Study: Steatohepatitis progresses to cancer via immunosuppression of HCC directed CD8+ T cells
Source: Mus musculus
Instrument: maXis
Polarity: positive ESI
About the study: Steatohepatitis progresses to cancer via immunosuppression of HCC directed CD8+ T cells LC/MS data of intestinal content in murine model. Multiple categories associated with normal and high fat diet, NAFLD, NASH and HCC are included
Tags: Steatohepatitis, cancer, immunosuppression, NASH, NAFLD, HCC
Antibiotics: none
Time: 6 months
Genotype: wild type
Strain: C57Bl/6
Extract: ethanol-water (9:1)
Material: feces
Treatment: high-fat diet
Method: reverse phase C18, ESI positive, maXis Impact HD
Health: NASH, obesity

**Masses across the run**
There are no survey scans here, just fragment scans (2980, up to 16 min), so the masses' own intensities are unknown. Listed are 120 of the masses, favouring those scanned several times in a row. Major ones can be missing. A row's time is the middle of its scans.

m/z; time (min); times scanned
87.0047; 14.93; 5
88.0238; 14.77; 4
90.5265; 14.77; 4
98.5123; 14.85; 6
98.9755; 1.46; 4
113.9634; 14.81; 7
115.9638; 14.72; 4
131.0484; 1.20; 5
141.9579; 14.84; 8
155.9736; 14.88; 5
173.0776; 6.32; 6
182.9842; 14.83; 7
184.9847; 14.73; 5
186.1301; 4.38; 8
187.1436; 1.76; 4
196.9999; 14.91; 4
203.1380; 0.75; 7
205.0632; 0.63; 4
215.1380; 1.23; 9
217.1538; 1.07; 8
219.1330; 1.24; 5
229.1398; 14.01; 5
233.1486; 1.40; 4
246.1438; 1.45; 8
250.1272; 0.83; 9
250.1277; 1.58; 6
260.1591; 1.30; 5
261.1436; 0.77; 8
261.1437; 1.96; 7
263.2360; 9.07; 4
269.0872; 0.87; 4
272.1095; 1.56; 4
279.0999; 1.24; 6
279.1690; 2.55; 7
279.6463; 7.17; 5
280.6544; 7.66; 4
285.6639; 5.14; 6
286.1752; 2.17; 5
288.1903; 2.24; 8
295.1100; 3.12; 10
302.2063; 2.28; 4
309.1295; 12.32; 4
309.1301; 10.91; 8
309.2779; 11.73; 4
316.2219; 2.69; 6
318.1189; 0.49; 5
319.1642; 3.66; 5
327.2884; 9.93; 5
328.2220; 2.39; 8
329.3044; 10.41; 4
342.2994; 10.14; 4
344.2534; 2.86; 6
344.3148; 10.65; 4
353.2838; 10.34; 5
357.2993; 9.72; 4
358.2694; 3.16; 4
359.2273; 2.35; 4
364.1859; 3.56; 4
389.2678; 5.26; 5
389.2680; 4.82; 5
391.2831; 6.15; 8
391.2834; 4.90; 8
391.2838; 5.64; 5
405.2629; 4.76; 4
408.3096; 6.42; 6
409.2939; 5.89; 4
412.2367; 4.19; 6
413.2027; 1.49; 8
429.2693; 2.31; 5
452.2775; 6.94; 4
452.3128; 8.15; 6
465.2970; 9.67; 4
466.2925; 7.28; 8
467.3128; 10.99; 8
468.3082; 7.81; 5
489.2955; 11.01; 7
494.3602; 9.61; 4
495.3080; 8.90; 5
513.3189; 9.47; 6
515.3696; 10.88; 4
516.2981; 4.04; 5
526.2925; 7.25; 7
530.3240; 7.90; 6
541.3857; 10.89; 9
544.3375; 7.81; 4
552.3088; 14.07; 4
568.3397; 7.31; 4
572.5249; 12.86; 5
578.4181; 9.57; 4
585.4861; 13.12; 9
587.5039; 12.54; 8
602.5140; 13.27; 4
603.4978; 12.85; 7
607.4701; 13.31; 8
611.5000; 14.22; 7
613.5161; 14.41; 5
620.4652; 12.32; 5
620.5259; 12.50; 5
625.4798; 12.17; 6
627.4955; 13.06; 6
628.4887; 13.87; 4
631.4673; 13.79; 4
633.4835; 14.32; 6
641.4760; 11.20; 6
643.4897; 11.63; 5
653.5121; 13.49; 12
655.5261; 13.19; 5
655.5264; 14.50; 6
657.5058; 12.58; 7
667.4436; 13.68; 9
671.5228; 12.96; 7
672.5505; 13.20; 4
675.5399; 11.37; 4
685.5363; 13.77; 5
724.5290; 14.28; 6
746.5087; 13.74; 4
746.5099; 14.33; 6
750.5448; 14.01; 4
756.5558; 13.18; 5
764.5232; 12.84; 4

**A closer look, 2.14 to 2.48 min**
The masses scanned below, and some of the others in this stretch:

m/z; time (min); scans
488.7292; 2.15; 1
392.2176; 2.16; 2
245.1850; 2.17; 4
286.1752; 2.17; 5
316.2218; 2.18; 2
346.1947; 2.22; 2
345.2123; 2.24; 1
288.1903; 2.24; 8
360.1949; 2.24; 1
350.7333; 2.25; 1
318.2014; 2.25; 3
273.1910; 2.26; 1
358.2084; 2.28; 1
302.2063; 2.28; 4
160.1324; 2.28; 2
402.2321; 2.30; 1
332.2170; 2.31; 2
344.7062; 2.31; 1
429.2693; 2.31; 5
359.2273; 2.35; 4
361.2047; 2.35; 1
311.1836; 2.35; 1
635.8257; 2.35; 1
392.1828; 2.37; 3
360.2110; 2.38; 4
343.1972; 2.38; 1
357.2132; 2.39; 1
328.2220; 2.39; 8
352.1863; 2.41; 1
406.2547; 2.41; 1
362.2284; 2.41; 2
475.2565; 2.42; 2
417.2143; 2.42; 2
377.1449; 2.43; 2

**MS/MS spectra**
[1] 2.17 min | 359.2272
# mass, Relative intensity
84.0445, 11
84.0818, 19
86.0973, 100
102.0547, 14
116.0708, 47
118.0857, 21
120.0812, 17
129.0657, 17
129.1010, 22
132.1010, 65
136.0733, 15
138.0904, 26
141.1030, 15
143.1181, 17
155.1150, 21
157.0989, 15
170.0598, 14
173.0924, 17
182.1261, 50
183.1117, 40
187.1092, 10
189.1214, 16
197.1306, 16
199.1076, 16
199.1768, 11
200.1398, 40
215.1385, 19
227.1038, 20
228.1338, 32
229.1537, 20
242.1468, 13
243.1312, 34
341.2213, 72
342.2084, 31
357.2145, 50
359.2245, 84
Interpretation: C16H31N4O5+; most likely C16H30N4O5 as [M+H]+. No structure assigned. Confidence 0.96.
Assigned peaks:
- 84.0445 C4H6NO+
- 84.0818 C5H10N+
- 86.0973 C5H12N+
- 102.0547 C4H8NO2+
- 116.0708 C5H10NO2+
- 118.0857 C5H12NO2+
- 120.0812 C8H10N+
- 129.0657 C5H9N2O2+
- 129.1010 C6H13N2O+
- 132.1010 C6H14NO2+
- 138.0904 C8H12NO+
- 141.1030 C7H13N2O+
- 143.1181 C7H15N2O+
- 170.0598 C11H8NO+
- 173.0924 C7H13N2O3+
- 183.1117 C9H15N2O2+
- 189.1214 C8H17N2O3+
- 199.1076 C9H15N2O3+
- 200.1398 C9H18N3O2+
- 215.1385 C10H19N2O3+
- 228.1338 C10H18N3O3+
- 229.1537 C11H21N2O3+
- 243.1312 C11H19N2O4+
- 359.2245 precursor

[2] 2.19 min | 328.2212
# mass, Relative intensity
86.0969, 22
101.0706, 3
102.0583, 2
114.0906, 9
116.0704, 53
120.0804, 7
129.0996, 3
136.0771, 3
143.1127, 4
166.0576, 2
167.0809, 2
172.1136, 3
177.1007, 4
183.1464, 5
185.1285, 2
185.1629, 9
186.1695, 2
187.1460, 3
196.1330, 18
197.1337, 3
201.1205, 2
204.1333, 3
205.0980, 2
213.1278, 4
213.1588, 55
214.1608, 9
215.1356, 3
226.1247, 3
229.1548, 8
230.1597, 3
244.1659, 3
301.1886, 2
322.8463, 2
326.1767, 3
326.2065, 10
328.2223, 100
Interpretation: [M+H]+ of C16H29N3O4; a weak lead is Ile-Val-Pro, CCC(C)C(N)C(=O)NC(C(=O)N1CCCC1C(=O)O)C(C)C or something close to it. Confidence 0.50.
Assigned peaks:
- 86.0969 C5H12N+
- 101.0706 C4H9N2O+
- 114.0906 C6H12NO+
- 116.0704 C5H10NO2+
- 120.0804 C8H10N+
- 167.0809 C8H11N2O2+
- 177.1007 C10H13N2O+
- 185.1285 C9H17N2O2+
- 185.1629 C10H21N2O+
- 187.1460 C14H19+
- 196.1330 C11H18NO2+
- 204.1333 C8H18N3O3+
- 213.1278 C15H17O+
- 213.1588 C11H21N2O2+
- 229.1548 C11H21N2O3+
- 244.1659 C11H22N3O3+
- 328.2223 precursor
Possible structures for C16H29N3O4 [M+H]+ (probability):
- Leu-Val-Pro, CC(C)CC(N)C(=O)NC(C(=O)N1CCCC1C(=O)O)C(C)C 0.06
- Ile-Val-Pro, CCC(C)C(N)C(=O)NC(C(=O)N1CCCC1C(=O)O)C(C)C 0.06
- something else 0.88

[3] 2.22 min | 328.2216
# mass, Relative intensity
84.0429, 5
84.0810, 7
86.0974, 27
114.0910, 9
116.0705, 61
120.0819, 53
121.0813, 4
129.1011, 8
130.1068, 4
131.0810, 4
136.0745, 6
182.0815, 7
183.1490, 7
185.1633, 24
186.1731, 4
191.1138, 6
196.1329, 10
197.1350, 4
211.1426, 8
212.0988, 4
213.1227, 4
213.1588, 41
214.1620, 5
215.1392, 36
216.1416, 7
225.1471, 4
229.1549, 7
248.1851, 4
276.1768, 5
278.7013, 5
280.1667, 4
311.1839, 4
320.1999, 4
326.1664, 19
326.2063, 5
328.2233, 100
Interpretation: [M+H]+ of C16H29N3O4; a weak lead is Ile-Val-Pro, CCC(C)C(N)C(=O)NC(C(=O)N1CCCC1C(=O)O)C(C)C or something close to it. Confidence 0.50.
Assigned peaks:
- 84.0429 C4H6NO+
- 84.0810 C5H10N+
- 86.0974 C5H12N+
- 114.0910 C6H12NO+
- 116.0705 C5H10NO2+
- 129.1011 C6H13N2O+
- 131.0810 C5H11N2O2+
- 136.0745 C8H10NO+
- 182.0815 C9H12NO3+
- 183.1490 C10H19N2O+
- 185.1633 C10H21N2O+
- 196.1329 C11H18NO2+
- 211.1426 C11H19N2O2+
- 213.1227 C10H17N2O3+
- 213.1588 C11H21N2O2+
- 215.1392 C10H19N2O3+
- 225.1471 C13H21O3+
- 229.1549 C11H21N2O3+
- 248.1851 C12H26NO4+
- 328.2233 precursor
Possible structures for C16H29N3O4 [M+H]+ (probability):
- Leu-Val-Pro, CC(C)CC(N)C(=O)NC(C(=O)N1CCCC1C(=O)O)C(C)C 0.06
- Ile-Val-Pro, CCC(C)C(N)C(=O)NC(C(=O)N1CCCC1C(=O)O)C(C)C 0.06
- something else 0.88

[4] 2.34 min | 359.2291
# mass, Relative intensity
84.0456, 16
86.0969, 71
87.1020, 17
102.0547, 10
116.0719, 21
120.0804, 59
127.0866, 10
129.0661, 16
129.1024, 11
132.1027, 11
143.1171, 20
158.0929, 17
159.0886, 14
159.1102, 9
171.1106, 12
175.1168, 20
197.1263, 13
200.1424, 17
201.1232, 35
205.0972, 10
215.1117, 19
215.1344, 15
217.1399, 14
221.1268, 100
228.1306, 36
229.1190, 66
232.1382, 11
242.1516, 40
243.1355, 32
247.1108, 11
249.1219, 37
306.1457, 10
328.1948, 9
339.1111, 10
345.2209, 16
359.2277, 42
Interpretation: C16H31N4O5+; most likely C16H30N4O5 as [M+H]+. No structure assigned. This scan alone may not settle the call. Confidence 0.75.
Assigned peaks:
- 86.0969 C5H12N+
- 102.0547 C4H8NO2+
- 120.0804 C8H10N+
- 127.0866 C6H11N2O+
- 129.0661 C5H9N2O2+
- 129.1024 C6H13N2O+
- 132.1027 C6H14NO2+
- 143.1171 C7H15N2O+
- 158.0929 C6H12N3O2+
- 197.1263 C10H17N2O2+
- 200.1424 C14H18N+
- 201.1232 C9H17N2O3+
- 215.1117 C8H15N4O3+
- 229.1190 C10H17N2O4+
- 249.1219 C13H17N2O3+
- 359.2277 precursor

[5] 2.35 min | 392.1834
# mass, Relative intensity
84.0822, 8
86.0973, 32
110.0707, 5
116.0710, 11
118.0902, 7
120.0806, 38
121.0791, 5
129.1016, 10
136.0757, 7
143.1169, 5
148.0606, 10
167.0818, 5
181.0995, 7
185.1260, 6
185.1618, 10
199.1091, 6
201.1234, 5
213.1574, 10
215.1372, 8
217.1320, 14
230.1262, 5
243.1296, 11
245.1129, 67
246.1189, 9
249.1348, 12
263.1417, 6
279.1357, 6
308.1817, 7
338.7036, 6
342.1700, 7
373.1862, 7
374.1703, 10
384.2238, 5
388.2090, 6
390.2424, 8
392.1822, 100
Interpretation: Low-mass fragments fit 120.0806 C8H10N+, 116.0710 C5H10NO2+, 86.0973 C5H12N+. Candidate ion formulas, none certain: C16H30N3O6S+, score 0.20.

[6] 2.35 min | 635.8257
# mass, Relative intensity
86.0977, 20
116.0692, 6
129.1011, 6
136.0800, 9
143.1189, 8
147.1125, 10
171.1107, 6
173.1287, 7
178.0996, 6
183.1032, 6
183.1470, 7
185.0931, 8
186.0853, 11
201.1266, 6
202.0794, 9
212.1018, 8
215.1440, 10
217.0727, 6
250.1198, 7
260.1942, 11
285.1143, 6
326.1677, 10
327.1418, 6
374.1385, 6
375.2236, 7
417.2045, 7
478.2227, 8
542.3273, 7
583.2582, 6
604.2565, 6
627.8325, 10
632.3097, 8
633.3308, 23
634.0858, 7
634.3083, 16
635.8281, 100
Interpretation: Low-mass fragments fit 143.1189 C7H15N2O+, 116.0692 C5H10NO2+.

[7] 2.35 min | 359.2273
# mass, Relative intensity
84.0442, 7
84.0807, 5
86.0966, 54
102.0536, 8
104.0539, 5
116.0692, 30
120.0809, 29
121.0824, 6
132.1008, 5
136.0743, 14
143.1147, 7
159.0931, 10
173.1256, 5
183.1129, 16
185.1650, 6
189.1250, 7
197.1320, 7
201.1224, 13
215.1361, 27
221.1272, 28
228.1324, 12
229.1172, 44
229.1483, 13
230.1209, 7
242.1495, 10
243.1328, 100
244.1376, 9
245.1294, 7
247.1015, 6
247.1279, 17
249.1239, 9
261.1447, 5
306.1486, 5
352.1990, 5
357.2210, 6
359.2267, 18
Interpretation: Tentative composition C16H31N4O5+. Confidence 0.55.
Assigned peaks:
- 84.0442 C4H6NO+
- 84.0807 C5H10N+
- 86.0966 C5H12N+
- 102.0536 C4H8NO2+
- 120.0809 C8H10N+
- 132.1008 C6H14NO2+
- 136.0743 C8H10NO+
- 183.1129 C9H15N2O2+
- 185.1650 C10H21N2O+
- 201.1224 C9H17N2O3+
- 228.1324 C10H18N3O3+
- 229.1172 C10H17N2O4+
- 242.1495 C11H20N3O3+
- 243.1328 C11H19N2O4+
- 245.1294 C14H17N2O2+
- 247.1015 C8H15N4O5+
- 247.1279 C10H19N2O5+
- 249.1239 C13H17N2O3+
- 261.1447 C11H21N2O5+
- 359.2267 precursor

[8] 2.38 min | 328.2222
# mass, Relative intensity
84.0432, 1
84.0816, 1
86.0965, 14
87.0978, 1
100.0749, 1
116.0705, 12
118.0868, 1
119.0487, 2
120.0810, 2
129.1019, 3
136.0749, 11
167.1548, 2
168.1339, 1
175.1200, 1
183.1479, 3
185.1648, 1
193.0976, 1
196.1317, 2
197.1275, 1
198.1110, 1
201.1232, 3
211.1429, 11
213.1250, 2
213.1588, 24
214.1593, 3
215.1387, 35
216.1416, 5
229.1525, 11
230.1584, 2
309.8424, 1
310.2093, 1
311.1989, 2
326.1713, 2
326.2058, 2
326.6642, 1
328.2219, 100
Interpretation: [M+H]+ of C16H29N3O4; a weak lead is Ile-Pro-Val, CCC(C)C(N)C(=O)N1CCCC1C(=O)NC(C(=O)O)C(C)C or something close to it. Confidence 0.51.
Assigned peaks:
- 86.0965 C5H12N+
- 116.0705 C5H10NO2+
- 119.0487 C8H7O+
- 120.0810 C8H10N+
- 129.1019 C6H13N2O+
- 136.0749 C8H10NO+
- 167.1548 C10H19N2+
- 183.1479 C10H19N2O+
- 196.1317 C11H18NO2+
- 201.1232 C9H17N2O3+
- 211.1429 C11H19N2O2+
- 213.1588 C11H21N2O2+
- 215.1387 C10H19N2O3+
- 229.1525 C11H21N2O3+
- 328.2219 precursor
Possible structures for C16H29N3O4 [M+H]+ (probability):
- Ile-Pro-Val, CCC(C)C(N)C(=O)N1CCCC1C(=O)NC(C(=O)O)C(C)C 0.14
- Leu-Pro-Val, CC(C)CC(N)C(=O)N1CCCC1C(=O)NC(C(=O)O)C(C)C 0.06
- Leu-Val-Pro, CC(C)CC(N)C(=O)NC(C(=O)N1CCCC1C(=O)O)C(C)C 0.03
- something else 0.77

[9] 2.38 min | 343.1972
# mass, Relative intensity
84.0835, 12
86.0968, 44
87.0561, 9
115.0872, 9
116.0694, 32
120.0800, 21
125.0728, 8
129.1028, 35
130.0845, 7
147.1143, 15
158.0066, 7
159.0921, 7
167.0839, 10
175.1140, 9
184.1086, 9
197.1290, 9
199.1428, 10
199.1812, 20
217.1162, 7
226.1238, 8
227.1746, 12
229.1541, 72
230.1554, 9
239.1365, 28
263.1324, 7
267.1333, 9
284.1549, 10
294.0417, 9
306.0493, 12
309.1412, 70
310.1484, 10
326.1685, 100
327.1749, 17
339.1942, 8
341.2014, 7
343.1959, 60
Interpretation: C15H27N4O5+; most likely C15H26N4O5 as [M+H]+. No structure assigned. Confidence 0.92.
Assigned peaks:
- 86.0968 C5H12N+
- 87.0561 C3H7N2O+
- 115.0872 C5H11N2O+
- 116.0694 C5H10NO2+
- 120.0800 C8H10N+
- 129.1028 C6H13N2O+
- 159.0921 C10H11N2+
- 167.0839 C13H11+
- 197.1290 C10H17N2O2+
- 199.1428 C10H19N2O2+
- 199.1812 C11H23N2O+
- 217.1162 C9H17N2O4+
- 227.1746 C12H23N2O2+
- 229.1541 C11H21N2O3+
- 239.1365 C12H19N2O3+
- 263.1324 C9H19N4O5+
- 267.1333 C13H19N2O4+
- 326.1685 C15H24N3O5+
- 343.1959 precursor

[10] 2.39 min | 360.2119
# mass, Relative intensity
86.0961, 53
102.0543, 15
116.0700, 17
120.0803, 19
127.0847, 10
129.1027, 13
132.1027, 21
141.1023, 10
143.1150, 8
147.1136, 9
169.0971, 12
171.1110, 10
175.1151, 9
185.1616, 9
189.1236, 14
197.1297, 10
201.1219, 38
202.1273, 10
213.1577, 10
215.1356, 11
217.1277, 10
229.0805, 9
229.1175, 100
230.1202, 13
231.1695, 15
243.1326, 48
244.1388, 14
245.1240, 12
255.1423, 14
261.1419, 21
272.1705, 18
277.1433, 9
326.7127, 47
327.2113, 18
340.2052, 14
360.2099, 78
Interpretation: C16H30N3O6+; most likely C16H29N3O6 as [M+H]+. No structure assigned. Confidence 0.86.
Assigned peaks:
- 86.0961 C5H12N+
- 102.0543 C4H8NO2+
- 116.0700 C5H10NO2+
- 120.0803 C8H10N+
- 129.1027 C6H13N2O+
- 132.1027 C6H14NO2+
- 141.1023 C7H13N2O+
- 147.1136 C6H15N2O2+
- 169.0971 C8H13N2O2+
- 171.1110 C8H15N2O2+
- 189.1236 C8H17N2O3+
- 197.1297 C10H17N2O2+
- 201.1219 C9H17N2O3+
- 213.1577 C11H21N2O2+
- 229.0805 C9H13N2O5+
- 229.1175 C10H17N2O4+
- 231.1695 C11H23N2O3+
- 243.1326 C11H19N2O4+
- 261.1419 C11H21N2O5+
- 360.2099 precursor

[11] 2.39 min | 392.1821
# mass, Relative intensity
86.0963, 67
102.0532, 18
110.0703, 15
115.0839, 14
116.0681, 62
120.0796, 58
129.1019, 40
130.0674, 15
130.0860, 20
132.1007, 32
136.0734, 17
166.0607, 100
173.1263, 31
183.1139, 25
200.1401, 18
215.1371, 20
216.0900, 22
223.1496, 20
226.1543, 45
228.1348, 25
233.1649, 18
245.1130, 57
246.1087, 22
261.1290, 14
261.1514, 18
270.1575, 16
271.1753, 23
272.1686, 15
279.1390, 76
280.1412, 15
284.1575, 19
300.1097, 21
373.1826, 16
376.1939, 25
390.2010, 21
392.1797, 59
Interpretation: Low-mass fragments fit 102.0532 C4H8NO2+, 86.0963 C5H12N+.

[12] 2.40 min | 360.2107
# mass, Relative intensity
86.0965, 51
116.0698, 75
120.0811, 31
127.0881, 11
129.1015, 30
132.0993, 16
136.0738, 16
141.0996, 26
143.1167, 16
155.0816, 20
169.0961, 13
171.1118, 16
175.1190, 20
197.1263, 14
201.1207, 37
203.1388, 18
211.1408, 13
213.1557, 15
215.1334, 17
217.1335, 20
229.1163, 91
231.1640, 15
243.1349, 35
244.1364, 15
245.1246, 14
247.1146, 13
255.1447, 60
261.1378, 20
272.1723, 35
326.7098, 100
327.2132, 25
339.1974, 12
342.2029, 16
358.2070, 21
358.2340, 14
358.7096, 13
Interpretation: Low-mass fragments fit 120.0811 C8H10N+, 116.0698 C5H10NO2+, 86.0965 C5H12N+.

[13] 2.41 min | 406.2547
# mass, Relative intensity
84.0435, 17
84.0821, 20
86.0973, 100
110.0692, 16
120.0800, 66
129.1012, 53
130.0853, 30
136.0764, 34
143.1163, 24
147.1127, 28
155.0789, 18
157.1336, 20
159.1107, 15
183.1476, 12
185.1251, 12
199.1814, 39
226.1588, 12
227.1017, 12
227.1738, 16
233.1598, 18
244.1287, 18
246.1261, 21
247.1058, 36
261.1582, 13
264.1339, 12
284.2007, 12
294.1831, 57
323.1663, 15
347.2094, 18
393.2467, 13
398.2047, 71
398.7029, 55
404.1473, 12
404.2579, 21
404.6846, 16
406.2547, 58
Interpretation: Low-mass fragments fit 136.0764 C8H10NO+, 86.0973 C5H12N+.

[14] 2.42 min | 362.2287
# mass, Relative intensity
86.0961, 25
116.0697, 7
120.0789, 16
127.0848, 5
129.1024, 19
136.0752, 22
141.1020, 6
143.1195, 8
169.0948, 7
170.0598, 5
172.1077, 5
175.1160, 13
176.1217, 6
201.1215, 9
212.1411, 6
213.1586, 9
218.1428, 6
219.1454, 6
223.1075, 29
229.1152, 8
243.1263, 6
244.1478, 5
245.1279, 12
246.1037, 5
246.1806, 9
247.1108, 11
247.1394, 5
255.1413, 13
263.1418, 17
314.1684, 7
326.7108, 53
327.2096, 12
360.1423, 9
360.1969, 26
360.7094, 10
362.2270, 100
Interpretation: Low-mass fragments fit 116.0697 C5H10NO2+, 86.0961 C5H12N+.

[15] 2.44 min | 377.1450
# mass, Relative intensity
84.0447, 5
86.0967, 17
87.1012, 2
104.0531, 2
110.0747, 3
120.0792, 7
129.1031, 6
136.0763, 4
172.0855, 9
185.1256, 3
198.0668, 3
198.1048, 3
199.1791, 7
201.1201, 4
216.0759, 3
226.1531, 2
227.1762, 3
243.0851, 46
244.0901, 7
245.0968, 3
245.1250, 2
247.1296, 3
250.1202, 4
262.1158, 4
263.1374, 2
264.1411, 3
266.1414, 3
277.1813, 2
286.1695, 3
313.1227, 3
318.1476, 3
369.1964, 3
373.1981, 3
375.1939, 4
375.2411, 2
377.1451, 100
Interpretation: Likely Riboflavin, Cc1cc2nc3c(=O)[nH]c(=O)nc-3n(CC(O)C(O)C(O)CO)c2cc1C (C17H20N4O6, [M+H]+). Confidence 0.78.
Assigned peaks:
- 84.0447 C4H6NO+
- 86.0967 C5H12N+
- 120.0792 C8H10N+
- 129.1031 C6H13N2O+
- 136.0763 C8H10NO+
- 172.0855 C10H10N3+
- 216.0759 C11H10N3O2+
- 263.1374 C14H19N2O3+
- 377.1451 precursor
Possible structures for C17H20N4O6 [M+H]+ (probability):
- Riboflavin, Cc1cc2nc3c(=O)[nH]c(=O)nc-3n(CC(O)C(O)C(O)CO)c2cc1C 0.78
- Cc1ccc2c(nc3c(=O)[nH]c(=O)nc-3n2CC(O)C(O)C(O)CO)c1C 0.08
- Cc1cc2nc3[nH]c(=O)n(CC(O)C(O)C(O)CO)c(=O)c3nc2cc1C 0.06
- Cc1ccc2nc3c(=O)[nH]c(=O)nc-3n(CC(O)C(O)C(O)CO)c2c1C 0.03
- something else 0.05

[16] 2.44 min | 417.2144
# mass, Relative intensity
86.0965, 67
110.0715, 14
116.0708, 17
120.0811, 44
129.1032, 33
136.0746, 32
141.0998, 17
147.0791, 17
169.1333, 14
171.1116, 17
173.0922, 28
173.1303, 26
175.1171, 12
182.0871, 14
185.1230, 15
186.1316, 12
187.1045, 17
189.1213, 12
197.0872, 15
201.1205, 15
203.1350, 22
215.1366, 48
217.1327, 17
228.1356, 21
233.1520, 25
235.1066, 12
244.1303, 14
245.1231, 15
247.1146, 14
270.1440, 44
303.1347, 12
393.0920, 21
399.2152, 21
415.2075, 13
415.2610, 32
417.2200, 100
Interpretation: Low-mass fragments fit 129.1032 C6H13N2O+, 120.0811 C8H10N+, 116.0708 C5H10NO2+, 86.0965 C5H12N+.

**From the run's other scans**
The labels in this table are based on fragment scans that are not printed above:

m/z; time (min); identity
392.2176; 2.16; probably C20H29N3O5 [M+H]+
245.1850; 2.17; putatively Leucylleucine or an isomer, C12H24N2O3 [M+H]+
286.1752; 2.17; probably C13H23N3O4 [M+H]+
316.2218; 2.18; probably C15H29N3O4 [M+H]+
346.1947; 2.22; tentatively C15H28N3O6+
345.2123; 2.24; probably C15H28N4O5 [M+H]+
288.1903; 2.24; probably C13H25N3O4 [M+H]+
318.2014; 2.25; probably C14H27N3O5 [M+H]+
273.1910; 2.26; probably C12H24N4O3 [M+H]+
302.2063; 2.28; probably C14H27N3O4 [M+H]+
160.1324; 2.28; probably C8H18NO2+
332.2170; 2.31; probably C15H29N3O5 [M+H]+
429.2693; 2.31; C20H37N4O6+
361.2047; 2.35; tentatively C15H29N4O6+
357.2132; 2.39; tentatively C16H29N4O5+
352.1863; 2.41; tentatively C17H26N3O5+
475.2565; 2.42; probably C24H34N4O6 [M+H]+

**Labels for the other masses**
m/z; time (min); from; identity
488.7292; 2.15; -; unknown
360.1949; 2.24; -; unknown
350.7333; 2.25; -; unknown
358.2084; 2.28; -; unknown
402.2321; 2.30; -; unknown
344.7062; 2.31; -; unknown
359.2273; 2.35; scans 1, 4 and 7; probably C16H30N4O5 [M+H]+
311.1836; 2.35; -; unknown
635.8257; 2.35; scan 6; unknown
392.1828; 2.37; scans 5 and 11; unknown
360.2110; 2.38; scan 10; probably C16H29N3O6 [M+H]+
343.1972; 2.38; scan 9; probably C15H26N4O5 [M+H]+
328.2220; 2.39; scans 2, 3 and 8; tentatively Ile-Val-Pro or an isomer, C16H29N3O4 [M+H]+
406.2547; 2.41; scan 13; unknown
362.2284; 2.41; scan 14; unknown
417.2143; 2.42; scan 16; unknown
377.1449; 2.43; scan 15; likely Riboflavin, C17H20N4O6 [M+H]+